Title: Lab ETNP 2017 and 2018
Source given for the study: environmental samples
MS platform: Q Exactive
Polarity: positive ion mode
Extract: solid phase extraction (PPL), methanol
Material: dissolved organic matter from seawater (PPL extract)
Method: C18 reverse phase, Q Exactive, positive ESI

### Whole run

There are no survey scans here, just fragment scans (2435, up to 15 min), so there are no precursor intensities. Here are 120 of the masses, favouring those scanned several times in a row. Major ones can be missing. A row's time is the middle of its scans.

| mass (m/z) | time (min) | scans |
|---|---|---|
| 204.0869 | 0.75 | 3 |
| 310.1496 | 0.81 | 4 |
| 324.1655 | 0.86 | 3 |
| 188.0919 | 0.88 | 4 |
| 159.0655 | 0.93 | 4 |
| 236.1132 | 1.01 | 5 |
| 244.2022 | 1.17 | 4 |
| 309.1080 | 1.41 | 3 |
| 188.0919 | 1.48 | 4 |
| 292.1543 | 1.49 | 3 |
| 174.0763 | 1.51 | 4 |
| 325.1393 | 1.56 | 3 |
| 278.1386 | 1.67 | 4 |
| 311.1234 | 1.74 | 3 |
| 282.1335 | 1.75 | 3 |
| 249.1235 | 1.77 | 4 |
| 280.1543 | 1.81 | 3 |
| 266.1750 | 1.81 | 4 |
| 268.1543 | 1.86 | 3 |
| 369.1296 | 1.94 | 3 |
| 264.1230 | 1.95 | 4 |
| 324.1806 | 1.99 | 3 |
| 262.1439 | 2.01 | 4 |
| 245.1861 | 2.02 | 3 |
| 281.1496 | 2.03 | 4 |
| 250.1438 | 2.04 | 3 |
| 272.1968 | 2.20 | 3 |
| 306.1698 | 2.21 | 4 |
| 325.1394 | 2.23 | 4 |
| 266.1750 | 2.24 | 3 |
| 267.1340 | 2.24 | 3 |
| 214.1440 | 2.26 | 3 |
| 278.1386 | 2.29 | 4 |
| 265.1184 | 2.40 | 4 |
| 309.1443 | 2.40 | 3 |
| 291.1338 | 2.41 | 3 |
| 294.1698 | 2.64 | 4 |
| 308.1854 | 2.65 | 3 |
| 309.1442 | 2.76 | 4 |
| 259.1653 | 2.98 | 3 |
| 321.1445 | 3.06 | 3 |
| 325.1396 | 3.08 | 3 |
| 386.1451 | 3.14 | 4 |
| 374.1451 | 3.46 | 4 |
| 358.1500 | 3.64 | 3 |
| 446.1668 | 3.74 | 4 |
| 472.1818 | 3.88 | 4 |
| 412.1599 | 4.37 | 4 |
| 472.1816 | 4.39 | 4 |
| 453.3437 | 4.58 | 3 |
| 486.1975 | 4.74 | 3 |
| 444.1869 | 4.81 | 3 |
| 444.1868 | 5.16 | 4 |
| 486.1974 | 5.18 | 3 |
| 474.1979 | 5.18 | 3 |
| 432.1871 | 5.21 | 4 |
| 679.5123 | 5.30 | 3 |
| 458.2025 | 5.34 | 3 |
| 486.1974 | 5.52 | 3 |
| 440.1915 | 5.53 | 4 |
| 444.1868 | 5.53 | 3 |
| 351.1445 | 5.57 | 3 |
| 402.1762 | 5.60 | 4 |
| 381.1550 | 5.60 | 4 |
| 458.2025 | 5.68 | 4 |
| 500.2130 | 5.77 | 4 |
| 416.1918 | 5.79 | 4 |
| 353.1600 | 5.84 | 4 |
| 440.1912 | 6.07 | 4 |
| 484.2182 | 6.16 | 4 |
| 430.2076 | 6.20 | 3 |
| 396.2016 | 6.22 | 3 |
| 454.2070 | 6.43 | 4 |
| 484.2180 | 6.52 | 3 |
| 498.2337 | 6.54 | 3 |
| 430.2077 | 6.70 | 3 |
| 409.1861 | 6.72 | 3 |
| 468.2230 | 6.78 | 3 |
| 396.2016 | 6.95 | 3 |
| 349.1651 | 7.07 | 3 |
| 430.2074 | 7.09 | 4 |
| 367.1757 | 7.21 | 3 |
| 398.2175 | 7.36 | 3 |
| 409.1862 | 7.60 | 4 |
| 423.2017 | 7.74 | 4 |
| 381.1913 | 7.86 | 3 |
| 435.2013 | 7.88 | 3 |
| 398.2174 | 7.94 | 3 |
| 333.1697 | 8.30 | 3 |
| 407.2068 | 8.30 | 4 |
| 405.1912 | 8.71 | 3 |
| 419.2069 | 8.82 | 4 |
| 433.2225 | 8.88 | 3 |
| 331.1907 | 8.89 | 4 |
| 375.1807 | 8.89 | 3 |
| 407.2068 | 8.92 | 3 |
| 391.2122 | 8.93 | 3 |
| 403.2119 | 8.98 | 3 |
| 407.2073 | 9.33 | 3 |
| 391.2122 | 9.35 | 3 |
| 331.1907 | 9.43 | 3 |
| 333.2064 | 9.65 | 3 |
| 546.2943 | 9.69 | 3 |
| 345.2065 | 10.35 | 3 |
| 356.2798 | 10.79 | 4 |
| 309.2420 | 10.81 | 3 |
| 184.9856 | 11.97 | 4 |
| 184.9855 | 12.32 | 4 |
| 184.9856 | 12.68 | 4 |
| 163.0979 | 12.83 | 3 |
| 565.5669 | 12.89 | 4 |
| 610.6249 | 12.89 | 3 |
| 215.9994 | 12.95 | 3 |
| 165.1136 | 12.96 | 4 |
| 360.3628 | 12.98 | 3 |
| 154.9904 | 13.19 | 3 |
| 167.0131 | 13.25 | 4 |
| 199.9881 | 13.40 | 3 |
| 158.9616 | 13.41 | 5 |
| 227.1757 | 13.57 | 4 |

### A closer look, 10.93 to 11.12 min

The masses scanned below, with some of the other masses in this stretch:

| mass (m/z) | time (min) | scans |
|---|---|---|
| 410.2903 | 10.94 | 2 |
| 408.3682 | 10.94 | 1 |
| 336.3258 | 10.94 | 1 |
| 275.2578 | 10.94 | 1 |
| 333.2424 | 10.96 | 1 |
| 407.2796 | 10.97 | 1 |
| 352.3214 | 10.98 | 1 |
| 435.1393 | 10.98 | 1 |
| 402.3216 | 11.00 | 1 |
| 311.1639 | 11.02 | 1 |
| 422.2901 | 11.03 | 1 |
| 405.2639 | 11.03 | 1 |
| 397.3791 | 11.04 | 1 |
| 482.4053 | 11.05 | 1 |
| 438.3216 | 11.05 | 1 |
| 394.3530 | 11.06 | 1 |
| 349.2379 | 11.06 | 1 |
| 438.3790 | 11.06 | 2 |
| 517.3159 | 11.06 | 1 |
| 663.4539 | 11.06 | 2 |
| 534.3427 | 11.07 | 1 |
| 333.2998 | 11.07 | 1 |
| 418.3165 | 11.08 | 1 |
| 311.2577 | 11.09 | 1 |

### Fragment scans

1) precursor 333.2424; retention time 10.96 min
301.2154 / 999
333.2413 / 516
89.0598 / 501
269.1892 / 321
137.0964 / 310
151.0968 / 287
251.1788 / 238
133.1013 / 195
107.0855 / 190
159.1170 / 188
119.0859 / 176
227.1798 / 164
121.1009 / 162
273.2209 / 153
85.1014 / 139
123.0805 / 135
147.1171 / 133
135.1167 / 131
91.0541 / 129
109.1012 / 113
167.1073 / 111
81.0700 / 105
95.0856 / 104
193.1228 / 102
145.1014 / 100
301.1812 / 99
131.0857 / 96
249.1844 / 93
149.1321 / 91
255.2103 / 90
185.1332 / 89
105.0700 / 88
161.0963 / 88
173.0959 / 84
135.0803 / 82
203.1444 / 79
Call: Ion formula C21H33O3+; adduct and structure open. Confidence 1.00.
Fragment ions: 333.2413 C21H33O3+ (precursor); 301.2154 C20H29O2+ loss of CH4O; 273.2209 C19H29O+ loss of C2H4O2; 269.1892 C19H25O+; 255.2103 C19H27+ loss of C2H6O3; 251.1788 C19H23+; 249.1844 C16H25O2+ loss of C5H8O; 227.1798 C17H23+; 193.1228 C12H17O2+; 185.1332 C14H17+; 173.0959 C12H13O+; 167.1073 C10H15O2+; 161.0963 C11H13O+; 159.1170 C12H15+; 149.1321 C11H17+; 147.1171 C11H15+; 145.1014 C11H13+; 137.0964 C9H13O+; 135.1167 C10H15+; 135.0803 C9H11O+; 133.1013 C10H13+; 131.0857 C10H11+; 123.0805 C8H11O+; 121.1009 C9H13+; 119.0859 C9H11+; 109.1012 C8H13+; 107.0855 C8H11+; 105.0700 C8H9+; 95.0856 C7H11+; 91.0541 C7H7+; 85.1014 C6H13+; 81.0700 C6H9+

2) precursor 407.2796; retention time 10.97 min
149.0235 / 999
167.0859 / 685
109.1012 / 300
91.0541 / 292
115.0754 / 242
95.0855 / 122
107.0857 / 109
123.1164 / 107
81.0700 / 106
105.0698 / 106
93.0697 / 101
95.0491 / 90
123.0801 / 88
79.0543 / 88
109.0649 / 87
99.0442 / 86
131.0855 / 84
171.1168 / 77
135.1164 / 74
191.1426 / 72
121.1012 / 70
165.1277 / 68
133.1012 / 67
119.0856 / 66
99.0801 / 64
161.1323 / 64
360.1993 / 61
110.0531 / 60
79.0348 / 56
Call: Ion formula C24H39O5+; adduct and structure open. Confidence 1.00.
Fragment ions: 191.1426 C13H19O+; 171.1168 C13H15+; 167.0859 C13H11+; 165.1277 C11H17O+; 161.1323 C12H17+; 149.0235 C8H5O3+; 135.1164 C10H15+; 133.1012 C10H13+; 131.0855 C10H11+; 123.1164 C9H15+; 123.0801 C8H11O+; 121.1012 C9H13+; 119.0856 C9H11+; 115.0754 C6H11O2+; 109.1012 C8H13+; 109.0649 C7H9O+; 107.0857 C8H11+; 105.0698 C8H9+; 99.0801 C6H11O+; 99.0442 C5H7O2+; 95.0855 C7H11+; 95.0491 C6H7O+; 93.0697 C7H9+; 91.0541 C7H7+; 81.0700 C6H9+; 79.0543 C6H7+

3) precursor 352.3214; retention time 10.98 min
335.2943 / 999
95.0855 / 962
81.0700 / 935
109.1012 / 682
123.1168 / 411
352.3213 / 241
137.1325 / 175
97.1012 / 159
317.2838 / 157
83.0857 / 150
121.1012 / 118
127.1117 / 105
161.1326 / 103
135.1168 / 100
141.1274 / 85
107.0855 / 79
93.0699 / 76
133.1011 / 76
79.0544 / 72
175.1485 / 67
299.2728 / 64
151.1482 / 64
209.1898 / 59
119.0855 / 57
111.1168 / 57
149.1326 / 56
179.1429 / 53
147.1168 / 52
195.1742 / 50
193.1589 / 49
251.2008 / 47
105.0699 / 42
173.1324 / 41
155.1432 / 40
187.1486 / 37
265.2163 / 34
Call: Ion formula C22H42NO2+; adduct and structure open. Confidence 1.00.
Fragment ions: 352.3213 C22H42NO2+ (precursor); 335.2943 C22H39O2+ loss of NH3; 317.2838 C22H37O+ loss of H2O + NH3; 299.2728 C22H35+ loss of 2 H2O + NH3; 251.2008 C16H27O2+; 209.1898 C14H25O+; 195.1742 C13H23O+; 193.1589 C13H21O+; 179.1429 C12H19O+; 175.1485 C13H19+; 173.1324 C13H17+; 161.1326 C12H17+; 151.1482 C11H19+; 149.1326 C11H17+; 147.1168 C11H15+; 141.1274 C9H17O+; 137.1325 C10H17+; 135.1168 C10H15+; 133.1011 C10H13+; 127.1117 C8H15O+; 123.1168 C9H15+; 121.1012 C9H13+; 119.0855 C9H11+; 111.1168 C8H15+; 109.1012 C8H13+; 107.0855 C8H11+; 105.0699 C8H9+; 97.1012 C7H13+; 95.0855 C7H11+; 93.0699 C7H9+; 83.0857 C6H11+; 81.0700 C6H9+; 79.0544 C6H7+

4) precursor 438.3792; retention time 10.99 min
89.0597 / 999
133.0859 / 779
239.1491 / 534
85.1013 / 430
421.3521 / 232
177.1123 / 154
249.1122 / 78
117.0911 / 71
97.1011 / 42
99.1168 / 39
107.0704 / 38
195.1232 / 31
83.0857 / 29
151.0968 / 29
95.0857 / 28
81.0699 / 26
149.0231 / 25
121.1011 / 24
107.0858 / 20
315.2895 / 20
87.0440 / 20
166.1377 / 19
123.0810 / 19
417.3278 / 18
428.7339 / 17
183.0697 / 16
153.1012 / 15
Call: C23H52NO6+; most likely C23H48O6 as [M+NH4]+. No structure assigned. Confidence 0.98. Likely class: Organooxygen compounds.
Fragment ions: 421.3521 C23H49O6+ loss of NH3; 239.1491 C10H23O6+; 117.0911 C6H13O2+; 97.1011 C7H13+; 85.1013 C6H13+

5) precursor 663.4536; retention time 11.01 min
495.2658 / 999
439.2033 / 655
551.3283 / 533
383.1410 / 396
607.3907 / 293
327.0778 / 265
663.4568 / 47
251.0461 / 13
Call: Tris(2,4-di-tert-butylphenyl)phosphate, C42H63O4P, [M+H]+, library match (level 2). SMILES CC(C)(C)c1ccc(OP(=O)(Oc2ccc(C(C)(C)C)cc2C(C)(C)C)Oc2ccc(C(C)(C)C)cc2C(C)(C)C)c(C(C)(C)C)c1. Compound class: Organic acids and derivatives > Organic phosphoric acids and derivatives.
Fragment ions: 663.4568 C42H64O4P+ (precursor); 607.3907 C38H56O4P+ loss of C4H8; 551.3283 C34H48O4P+; 495.2658 C30H40O4P+; 439.2033 C26H32O4P+; 383.1410 C22H24O4P+

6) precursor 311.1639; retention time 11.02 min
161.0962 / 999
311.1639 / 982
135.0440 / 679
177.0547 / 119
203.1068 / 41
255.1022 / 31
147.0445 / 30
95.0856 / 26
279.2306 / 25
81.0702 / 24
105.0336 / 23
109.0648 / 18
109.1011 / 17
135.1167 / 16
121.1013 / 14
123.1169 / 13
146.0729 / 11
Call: [M+H]+, C20H22O3, COc1ccc(C(=O)CC(=O)c2ccc(C(C)(C)C)cc2)cc1, Avobenzone [level 2] No standard was run, so an isomer is possible. Compound class: Linear 1,3-diarylpropanoids.
Fragment ions: 311.1639 C20H23O3+ (precursor); 255.1022 C16H15O3+ (*c1ccc(C(=O)CC(=O)c2ccc(OC)cc2)cc1); 203.1068 C13H15O2+ (*C(=O)CC(=O)c1ccc(C(C)(C)C)cc1); 177.0547 C10H9O3+ (*C(=O)CC(=O)c1ccc(OC)cc1); 161.0962 C11H13O+ (*C(=O)c1ccc(C(C)(C)C)cc1); 147.0445 C9H7O2+; 135.1167 C10H15+ (*c1ccc(C(C)(C)C)cc1); 135.0440 C8H7O2+ methylenedioxybenzyl or methoxybenzoyl; 123.1169 C9H15+; 121.1013 C9H13+; 109.1011 C8H13+; 105.0336 C7H5O+ benzoyl; 95.0856 C7H11+

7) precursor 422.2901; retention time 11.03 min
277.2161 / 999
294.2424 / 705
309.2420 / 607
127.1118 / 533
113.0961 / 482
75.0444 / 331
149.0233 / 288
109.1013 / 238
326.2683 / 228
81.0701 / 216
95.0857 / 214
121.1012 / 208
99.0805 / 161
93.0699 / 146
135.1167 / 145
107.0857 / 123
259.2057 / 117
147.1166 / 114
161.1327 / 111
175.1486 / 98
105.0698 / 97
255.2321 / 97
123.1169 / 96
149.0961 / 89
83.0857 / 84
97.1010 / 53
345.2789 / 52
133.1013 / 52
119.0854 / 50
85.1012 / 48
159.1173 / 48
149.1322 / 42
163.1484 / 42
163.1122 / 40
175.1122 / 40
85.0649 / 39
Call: Ion formula C24H40NO5+; adduct and structure open. Confidence 0.93.
Fragment ions: 345.2789 C23H37O2+ loss of CH3NO3; 326.2683 C19H36NO3+ loss of C5H4O2; 309.2420 C19H33O3+; 294.2424 C18H32NO2+; 277.2161 C18H29O2+; 259.2057 C18H27O+; 255.2321 C16H31O2+; 175.1486 C13H19+; 175.1122 C12H15O+; 163.1484 C12H19+; 163.1122 C11H15O+; 161.1327 C12H17+; 159.1173 C12H15+; 149.1322 C11H17+; 149.0961 C10H13O+; 149.0233 C8H5O3+; 147.1166 C11H15+; 135.1167 C10H15+; 133.1013 C10H13+; 127.1118 C8H15O+; 123.1169 C9H15+; 121.1012 C9H13+; 119.0854 C9H11+; 113.0961 C7H13O+; 109.1013 C8H13+; 107.0857 C8H11+; 105.0698 C8H9+; 99.0805 C6H11O+; 97.1010 C7H13+; 95.0857 C7H11+; 93.0699 C7H9+; 85.1012 C6H13+; 83.0857 C6H11+; 81.0701 C6H9+; 75.0444 C3H7O2+

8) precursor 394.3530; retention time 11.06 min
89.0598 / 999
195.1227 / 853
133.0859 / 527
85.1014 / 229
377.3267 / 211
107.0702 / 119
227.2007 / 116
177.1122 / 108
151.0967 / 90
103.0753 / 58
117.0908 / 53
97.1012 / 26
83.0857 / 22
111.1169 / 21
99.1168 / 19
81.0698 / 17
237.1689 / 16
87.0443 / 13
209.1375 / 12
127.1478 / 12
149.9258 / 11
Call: C21H48NO5+; most likely C21H44O5 as [M+NH4]+. No structure assigned. Confidence 0.95.
Candidates for C21H44O5 [M+NH4]+, with the chance of each: 0.13 2-[2-[2-(2-tridecoxyethoxy)ethoxy]ethoxy]ethanol, CCCCCCCCCCCCCOCCOCCOCCOCCO; 0.06 2-[2-[2-(2-tridecan-7-yloxyethoxy)ethoxy]ethoxy]ethanol, CCCCCCC(CCCCCC)OCCOCCOCCOCCO; 0.04 CCCCCCCCCCCC(C)OCCOCCOCCOCCO (in silico); 0.77 not listed
Fragment ions: 377.3267 C21H45O5+ loss of NH3; 195.1227 C8H19O5+; 151.0967 C6H15O4+; 117.0908 C6H13O2+; 107.0702 C4H11O3+; 103.0753 C5H11O2+; 85.1014 C6H13+

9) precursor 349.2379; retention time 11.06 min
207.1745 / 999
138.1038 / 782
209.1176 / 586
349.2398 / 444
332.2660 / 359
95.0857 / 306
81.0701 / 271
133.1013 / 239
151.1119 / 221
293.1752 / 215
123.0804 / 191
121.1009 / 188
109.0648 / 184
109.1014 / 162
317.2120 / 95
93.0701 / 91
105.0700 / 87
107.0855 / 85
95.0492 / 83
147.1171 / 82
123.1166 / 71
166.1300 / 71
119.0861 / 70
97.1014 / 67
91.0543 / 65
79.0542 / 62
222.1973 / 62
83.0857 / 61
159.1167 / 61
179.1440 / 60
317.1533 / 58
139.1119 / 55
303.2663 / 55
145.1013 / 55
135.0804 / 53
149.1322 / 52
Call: Ion formula C21H33O4+; adduct and structure open. Confidence 0.98.
Fragment ions: 349.2398 C21H33O4+ (precursor); 317.2120 C20H29O3+ loss of CH4O; 293.1752 C17H25O4+ loss of C4H8; 209.1176 C12H17O3+; 207.1745 C14H23O+; 179.1440 C12H19O+; 159.1167 C12H15+; 151.1119 C10H15O+; 149.1322 C11H17+; 147.1171 C11H15+; 145.1013 C11H13+; 139.1119 C9H15O+; 135.0804 C9H11O+; 133.1013 C10H13+; 123.1166 C9H15+; 123.0804 C8H11O+; 121.1009 C9H13+; 119.0861 C9H11+; 109.1014 C8H13+; 109.0648 C7H9O+; 107.0855 C8H11+; 105.0700 C8H9+; 97.1014 C7H13+; 95.0857 C7H11+; 95.0492 C6H7O+; 93.0701 C7H9+; 91.0543 C7H7+; 83.0857 C6H11+; 81.0701 C6H9+; 79.0542 C6H7+

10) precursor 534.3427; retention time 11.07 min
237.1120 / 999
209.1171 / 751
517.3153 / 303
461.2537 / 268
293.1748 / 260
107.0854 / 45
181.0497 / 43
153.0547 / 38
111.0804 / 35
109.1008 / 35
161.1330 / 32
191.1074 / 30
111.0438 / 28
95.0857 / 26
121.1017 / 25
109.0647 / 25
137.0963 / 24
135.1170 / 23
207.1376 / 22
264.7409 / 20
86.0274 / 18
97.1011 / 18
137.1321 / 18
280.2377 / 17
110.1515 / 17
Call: C30H48NO7+; most likely C30H44O7 as [M+NH4]+. No structure assigned. Confidence 0.92.
Fragment ions: 517.3153 C30H45O7+ loss of NH3; 461.2537 C26H37O7+ loss of C4H11N; 293.1748 C17H25O4+; 237.1120 C13H17O4+; 209.1171 C12H17O3+; 181.0497 C9H9O4+; 107.0854 C8H11+

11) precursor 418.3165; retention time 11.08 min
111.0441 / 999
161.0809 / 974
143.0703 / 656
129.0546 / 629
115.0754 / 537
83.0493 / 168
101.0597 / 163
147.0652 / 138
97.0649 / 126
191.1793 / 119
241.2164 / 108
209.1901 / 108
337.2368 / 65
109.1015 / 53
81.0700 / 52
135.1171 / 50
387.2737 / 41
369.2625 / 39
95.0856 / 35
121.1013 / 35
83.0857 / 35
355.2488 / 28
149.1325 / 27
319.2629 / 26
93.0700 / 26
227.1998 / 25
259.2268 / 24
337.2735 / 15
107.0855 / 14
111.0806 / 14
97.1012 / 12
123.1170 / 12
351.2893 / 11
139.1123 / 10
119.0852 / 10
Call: C22H44NO6+; most likely C22H40O6 as [M+NH4]+. No structure assigned. Confidence 1.00. Likely class: Fatty Acyls.
Fragment ions: 387.2737 C21H39O6+ loss of CH5N; 337.2368 C20H33O4+; 241.2164 C15H29O2+; 209.1901 C14H25O+; 191.1793 C14H23+; 161.0809 C7H13O4+; 147.0652 C6H11O4+; 143.0703 C7H11O3+; 135.1171 C10H15+; 129.0546 C6H9O3+; 115.0754 C6H11O2+; 111.0441 C6H7O2+; 109.1015 C8H13+; 101.0597 C5H9O2+; 97.0649 C6H9O+; 83.0493 C5H7O+; 81.0700 C6H9+

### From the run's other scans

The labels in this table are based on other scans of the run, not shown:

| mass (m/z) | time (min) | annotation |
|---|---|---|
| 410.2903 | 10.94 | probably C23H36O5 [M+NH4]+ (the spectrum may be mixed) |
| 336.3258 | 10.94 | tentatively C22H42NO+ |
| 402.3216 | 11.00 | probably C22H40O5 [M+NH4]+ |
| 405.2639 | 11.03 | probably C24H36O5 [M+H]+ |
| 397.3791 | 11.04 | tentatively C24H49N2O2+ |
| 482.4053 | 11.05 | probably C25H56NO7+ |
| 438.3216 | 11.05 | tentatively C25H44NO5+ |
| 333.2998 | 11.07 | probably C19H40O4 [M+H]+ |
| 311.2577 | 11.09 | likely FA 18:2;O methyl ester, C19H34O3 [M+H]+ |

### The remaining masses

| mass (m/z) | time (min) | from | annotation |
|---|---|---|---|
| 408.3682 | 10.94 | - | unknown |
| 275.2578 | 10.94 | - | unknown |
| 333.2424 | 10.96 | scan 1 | C21H33O3+ |
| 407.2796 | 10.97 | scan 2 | C24H39O5+ |
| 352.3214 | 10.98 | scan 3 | C22H42NO2+ |
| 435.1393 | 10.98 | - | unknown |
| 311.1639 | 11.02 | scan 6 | putatively Avobenzone, C20H22O3 [M+H]+ |
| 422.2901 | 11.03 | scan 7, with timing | probably [M+NH4]+ of the molecule that gives 405.2639 (C24H36O5) |
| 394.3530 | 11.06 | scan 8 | probably C21H44O5 [M+NH4]+ |
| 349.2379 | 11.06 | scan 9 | C21H33O4+ |
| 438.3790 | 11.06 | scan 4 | probably C23H48O6 [M+NH4]+ |
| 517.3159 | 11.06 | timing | probably [M+H]+ of the molecule that gives 534.3427 (C30H44O7) |
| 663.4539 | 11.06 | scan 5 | putatively Tris(2,4-di-tert-butylphenyl)phosphate, C42H63O4P [M+H]+, usually a lab contaminant |
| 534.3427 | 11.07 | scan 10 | probably C30H44O7 [M+NH4]+ |
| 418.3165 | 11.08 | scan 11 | probably C22H40O6 [M+NH4]+ |

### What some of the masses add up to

- At 11.03 min, 2 masses probably come from one molecule, C24H36O5: 405.2639 [M+H]+ and 422.2901 [M+NH4]+.
- At 11.07 min, 2 masses probably come from one molecule, C30H44O7: 534.3427 [M+NH4]+ and 517.3159 [M+H]+.